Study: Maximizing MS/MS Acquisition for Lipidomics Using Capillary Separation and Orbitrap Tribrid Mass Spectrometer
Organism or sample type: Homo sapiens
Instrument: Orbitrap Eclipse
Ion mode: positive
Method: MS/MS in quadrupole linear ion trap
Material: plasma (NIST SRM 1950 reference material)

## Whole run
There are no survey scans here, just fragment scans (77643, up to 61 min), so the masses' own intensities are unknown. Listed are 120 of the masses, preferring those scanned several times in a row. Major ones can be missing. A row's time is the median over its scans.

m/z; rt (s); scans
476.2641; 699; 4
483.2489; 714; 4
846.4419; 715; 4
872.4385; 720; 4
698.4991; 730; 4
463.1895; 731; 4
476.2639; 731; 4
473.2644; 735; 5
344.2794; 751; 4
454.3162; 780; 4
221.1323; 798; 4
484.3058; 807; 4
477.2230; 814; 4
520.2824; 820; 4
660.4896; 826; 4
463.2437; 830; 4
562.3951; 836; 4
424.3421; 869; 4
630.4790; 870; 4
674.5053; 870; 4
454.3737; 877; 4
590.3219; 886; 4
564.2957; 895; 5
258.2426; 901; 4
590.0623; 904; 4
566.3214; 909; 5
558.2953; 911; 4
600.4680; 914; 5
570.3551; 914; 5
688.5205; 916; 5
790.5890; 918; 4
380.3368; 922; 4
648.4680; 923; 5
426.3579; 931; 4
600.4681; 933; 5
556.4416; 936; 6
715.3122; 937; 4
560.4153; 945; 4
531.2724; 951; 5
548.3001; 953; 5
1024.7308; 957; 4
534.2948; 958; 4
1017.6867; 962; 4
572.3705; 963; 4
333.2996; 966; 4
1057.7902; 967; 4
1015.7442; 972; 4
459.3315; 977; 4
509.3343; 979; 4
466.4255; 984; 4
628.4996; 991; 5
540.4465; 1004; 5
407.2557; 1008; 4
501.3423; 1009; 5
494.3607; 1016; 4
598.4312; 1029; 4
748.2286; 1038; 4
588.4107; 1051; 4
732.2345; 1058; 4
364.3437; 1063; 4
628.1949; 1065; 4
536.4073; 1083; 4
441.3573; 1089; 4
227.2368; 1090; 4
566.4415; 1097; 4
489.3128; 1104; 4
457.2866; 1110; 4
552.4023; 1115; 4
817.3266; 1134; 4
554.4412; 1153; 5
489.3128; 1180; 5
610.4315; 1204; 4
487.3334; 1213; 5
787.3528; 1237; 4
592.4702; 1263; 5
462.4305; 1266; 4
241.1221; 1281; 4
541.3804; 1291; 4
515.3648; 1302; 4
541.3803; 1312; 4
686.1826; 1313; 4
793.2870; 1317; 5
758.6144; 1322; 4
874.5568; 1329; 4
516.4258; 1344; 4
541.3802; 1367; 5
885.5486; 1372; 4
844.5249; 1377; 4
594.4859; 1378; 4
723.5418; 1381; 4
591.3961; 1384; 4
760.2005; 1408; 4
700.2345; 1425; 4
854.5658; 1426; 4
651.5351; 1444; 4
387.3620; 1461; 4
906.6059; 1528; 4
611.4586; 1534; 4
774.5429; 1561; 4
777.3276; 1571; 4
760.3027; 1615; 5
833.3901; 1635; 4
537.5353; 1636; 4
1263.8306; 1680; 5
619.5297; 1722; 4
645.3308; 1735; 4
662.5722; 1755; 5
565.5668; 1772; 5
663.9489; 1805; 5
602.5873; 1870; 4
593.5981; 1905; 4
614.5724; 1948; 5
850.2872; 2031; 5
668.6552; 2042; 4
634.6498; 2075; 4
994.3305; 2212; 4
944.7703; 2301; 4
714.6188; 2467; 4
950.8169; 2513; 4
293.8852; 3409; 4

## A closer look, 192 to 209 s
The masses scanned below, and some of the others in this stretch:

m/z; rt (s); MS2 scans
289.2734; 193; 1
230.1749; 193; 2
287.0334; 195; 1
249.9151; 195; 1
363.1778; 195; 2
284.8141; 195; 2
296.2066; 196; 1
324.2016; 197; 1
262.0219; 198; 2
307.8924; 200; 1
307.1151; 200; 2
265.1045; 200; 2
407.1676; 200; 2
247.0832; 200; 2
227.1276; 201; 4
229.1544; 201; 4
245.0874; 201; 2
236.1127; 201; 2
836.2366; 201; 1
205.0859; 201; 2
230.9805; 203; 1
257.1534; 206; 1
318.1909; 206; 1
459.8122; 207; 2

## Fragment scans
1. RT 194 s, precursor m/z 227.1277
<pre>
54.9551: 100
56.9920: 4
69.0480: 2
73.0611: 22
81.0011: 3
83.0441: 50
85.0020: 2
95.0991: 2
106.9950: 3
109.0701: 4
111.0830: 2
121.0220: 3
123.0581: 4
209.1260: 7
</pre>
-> Composition C12H19O4+; not identified further. This scan alone may not settle the call. Some main peaks are unassigned, so the spectrum may be mixed.

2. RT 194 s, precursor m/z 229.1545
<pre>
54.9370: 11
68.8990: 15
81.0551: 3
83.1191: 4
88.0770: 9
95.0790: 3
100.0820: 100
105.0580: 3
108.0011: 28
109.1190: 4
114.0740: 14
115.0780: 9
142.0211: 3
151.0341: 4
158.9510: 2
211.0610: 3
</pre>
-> Tentative composition C11H21N2O3+. This scan alone may not settle the call. Some main peaks are unassigned, so the spectrum may be mixed.

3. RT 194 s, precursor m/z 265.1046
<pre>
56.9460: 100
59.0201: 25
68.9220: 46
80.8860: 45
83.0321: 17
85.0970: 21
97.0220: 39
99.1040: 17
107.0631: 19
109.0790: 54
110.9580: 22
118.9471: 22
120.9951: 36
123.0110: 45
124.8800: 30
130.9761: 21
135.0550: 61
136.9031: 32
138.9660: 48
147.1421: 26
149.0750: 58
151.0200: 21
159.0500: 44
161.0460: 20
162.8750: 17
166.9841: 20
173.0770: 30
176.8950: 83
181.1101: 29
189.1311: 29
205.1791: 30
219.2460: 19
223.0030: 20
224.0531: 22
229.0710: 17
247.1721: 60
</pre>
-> Tentative composition C12H18NaO5+. This ion alone may not settle the call. Some main peaks are unassigned, so the spectrum may be mixed.

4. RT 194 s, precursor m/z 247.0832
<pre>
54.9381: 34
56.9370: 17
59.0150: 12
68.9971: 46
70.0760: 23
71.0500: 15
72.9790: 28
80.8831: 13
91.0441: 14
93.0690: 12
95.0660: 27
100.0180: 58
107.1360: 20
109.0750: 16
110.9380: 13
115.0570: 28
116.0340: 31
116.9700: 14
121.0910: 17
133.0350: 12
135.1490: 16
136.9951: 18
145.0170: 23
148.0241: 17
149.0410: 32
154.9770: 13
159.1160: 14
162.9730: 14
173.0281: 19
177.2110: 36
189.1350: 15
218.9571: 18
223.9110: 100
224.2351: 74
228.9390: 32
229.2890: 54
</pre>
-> Neutral losses: C6H8O6 to 71.0500. No confident formula. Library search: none.

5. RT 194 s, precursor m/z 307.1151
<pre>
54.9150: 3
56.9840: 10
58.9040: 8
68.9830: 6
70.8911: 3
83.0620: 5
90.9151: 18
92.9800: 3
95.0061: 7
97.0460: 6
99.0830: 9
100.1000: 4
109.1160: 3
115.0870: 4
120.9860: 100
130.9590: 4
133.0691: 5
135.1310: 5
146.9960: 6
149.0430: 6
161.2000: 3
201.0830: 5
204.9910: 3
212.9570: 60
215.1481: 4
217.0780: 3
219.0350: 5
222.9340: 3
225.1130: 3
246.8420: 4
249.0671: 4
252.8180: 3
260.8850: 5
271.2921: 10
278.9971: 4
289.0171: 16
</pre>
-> Tentative composition C14H20NaO6+. Some main peaks are unassigned, so the spectrum may be mixed.

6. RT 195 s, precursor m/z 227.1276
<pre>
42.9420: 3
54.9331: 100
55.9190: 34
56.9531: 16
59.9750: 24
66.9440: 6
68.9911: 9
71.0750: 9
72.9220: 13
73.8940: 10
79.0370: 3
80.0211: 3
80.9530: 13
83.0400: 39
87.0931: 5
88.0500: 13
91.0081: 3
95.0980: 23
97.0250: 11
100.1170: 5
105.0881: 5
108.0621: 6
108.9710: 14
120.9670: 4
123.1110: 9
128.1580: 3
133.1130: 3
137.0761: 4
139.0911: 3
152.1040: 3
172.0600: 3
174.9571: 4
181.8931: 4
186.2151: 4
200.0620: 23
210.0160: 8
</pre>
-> Composition C12H19O4+; not identified further. This scan alone may not settle the call. Some main peaks are unassigned, so the spectrum may be mixed.

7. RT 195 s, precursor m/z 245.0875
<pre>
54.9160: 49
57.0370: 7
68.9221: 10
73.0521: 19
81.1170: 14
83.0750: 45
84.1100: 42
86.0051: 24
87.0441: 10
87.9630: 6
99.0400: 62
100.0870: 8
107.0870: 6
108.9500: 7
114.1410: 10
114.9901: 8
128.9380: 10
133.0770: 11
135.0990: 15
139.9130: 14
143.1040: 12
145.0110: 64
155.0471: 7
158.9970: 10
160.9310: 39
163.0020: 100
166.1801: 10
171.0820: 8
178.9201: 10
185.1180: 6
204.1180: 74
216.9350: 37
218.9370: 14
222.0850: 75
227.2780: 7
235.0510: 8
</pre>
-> No confident formula. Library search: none.

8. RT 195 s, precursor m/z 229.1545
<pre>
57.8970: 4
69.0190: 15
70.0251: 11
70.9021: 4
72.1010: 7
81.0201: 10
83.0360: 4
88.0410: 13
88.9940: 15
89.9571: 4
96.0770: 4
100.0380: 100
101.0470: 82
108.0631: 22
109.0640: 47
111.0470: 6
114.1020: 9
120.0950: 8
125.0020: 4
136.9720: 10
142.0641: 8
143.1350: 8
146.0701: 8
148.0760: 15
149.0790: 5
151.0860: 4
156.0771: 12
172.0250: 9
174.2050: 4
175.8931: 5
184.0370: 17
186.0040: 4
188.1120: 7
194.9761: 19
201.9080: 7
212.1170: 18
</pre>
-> Tentative composition C11H21N2O3+. This scan alone may not settle the call.

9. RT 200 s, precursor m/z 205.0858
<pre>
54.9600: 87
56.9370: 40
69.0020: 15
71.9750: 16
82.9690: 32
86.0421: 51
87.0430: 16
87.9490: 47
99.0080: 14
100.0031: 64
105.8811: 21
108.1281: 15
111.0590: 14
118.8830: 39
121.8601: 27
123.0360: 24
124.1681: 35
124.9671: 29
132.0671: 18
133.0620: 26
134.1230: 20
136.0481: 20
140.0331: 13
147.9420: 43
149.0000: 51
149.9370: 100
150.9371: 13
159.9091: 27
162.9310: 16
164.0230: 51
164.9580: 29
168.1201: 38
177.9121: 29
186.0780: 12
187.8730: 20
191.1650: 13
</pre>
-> Tentative composition C12H13O3+. This scan alone may not settle the call. Some main peaks are unassigned, so the spectrum may be mixed.

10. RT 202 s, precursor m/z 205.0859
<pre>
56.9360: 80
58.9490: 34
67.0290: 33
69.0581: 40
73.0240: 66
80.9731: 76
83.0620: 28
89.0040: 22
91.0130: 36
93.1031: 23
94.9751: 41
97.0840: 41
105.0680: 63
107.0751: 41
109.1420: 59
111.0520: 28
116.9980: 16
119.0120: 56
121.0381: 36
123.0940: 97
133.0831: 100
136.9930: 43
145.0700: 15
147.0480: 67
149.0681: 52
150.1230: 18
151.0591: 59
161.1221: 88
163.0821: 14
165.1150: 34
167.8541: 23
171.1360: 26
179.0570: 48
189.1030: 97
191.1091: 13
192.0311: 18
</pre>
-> Tentative composition C12H13O3+. This scan alone may not settle the call. Some main peaks are unassigned, so the spectrum may be mixed.

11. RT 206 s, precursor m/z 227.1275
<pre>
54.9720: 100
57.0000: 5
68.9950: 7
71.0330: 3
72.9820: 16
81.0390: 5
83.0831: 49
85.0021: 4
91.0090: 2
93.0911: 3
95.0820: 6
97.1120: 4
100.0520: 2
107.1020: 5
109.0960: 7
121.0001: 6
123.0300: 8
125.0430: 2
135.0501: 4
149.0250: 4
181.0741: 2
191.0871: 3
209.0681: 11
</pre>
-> Composition C12H19O4+; not identified further. This scan alone may not settle the call. Some main peaks are unassigned, so the spectrum may be mixed.

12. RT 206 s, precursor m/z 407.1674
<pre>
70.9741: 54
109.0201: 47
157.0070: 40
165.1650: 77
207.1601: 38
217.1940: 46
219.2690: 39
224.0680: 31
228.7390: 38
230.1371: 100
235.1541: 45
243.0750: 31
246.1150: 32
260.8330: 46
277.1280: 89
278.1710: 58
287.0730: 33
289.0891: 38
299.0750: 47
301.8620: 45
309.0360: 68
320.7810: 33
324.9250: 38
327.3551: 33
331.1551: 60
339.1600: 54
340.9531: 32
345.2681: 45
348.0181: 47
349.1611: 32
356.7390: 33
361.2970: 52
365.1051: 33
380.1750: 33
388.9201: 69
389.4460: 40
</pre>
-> Tentative composition C19H28NaO8+.

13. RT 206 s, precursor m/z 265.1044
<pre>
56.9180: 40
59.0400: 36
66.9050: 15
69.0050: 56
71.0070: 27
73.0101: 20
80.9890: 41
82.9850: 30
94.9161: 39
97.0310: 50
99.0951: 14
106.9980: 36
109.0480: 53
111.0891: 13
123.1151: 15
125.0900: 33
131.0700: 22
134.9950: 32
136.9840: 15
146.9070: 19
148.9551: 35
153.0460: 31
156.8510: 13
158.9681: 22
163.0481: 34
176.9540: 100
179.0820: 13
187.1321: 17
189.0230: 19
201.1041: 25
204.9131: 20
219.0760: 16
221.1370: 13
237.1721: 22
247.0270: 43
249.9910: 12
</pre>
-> No confident formula. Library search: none.

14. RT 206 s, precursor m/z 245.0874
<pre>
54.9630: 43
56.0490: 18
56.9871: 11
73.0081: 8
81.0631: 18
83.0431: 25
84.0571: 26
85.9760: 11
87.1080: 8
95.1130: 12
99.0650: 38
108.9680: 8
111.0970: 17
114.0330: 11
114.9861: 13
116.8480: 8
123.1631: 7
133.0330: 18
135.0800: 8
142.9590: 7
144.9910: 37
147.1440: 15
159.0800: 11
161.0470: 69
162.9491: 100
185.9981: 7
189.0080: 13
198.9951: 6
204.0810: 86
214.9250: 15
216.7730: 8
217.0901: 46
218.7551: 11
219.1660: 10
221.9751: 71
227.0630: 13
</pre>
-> No confident formula. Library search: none.

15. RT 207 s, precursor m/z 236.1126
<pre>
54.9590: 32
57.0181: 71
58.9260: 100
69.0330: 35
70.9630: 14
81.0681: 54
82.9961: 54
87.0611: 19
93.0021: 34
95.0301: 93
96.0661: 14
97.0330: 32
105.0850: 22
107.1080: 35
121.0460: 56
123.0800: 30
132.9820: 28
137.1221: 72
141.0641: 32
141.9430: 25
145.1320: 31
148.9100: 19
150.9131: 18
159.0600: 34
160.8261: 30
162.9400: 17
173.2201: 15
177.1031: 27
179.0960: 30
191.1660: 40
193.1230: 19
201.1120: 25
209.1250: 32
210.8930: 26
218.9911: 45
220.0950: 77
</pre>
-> No confident formula. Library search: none.

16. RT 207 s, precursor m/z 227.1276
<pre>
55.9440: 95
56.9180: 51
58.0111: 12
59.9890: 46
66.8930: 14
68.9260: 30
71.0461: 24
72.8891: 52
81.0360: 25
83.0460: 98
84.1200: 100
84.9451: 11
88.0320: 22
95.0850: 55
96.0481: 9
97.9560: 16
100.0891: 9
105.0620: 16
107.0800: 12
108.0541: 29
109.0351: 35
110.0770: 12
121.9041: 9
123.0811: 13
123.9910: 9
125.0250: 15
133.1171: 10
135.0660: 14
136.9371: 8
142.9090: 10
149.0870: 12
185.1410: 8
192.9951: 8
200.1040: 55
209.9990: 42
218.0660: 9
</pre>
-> Composition C12H19O4+; not identified further. This scan alone may not settle the call. Some main peaks are unassigned, so the spectrum may be mixed.

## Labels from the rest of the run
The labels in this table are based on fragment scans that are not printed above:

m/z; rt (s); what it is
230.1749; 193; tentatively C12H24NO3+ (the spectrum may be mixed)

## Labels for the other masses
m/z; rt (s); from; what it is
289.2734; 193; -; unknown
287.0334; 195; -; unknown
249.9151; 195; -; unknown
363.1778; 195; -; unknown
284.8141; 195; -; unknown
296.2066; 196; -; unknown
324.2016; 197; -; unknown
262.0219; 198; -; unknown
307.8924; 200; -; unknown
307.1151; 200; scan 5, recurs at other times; tentatively C14H20NaO6+ (the spectrum may be mixed) (perhaps background, or a peak's tail)
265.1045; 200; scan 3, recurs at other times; tentatively C12H18NaO5+ (the spectrum may be mixed) (perhaps background, or a peak's tail)
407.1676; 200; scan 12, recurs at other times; tentatively C19H28NaO8+ (perhaps background, or a peak's tail)
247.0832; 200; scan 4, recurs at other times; unknown (perhaps background, or a peak's tail)
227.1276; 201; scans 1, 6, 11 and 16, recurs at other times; probably C12H19O4+ (the spectrum may be mixed) (perhaps background, or a peak's tail)
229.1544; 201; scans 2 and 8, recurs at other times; tentatively C11H21N2O3+ (the spectrum may be mixed) (perhaps background, or a peak's tail)
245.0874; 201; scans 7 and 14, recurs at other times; unknown (perhaps background, or a peak's tail)
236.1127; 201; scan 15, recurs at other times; unknown (perhaps background, or a peak's tail)
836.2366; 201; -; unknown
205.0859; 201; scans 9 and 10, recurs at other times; tentatively C12H13O3+ (the spectrum may be mixed) (perhaps background, or a peak's tail)
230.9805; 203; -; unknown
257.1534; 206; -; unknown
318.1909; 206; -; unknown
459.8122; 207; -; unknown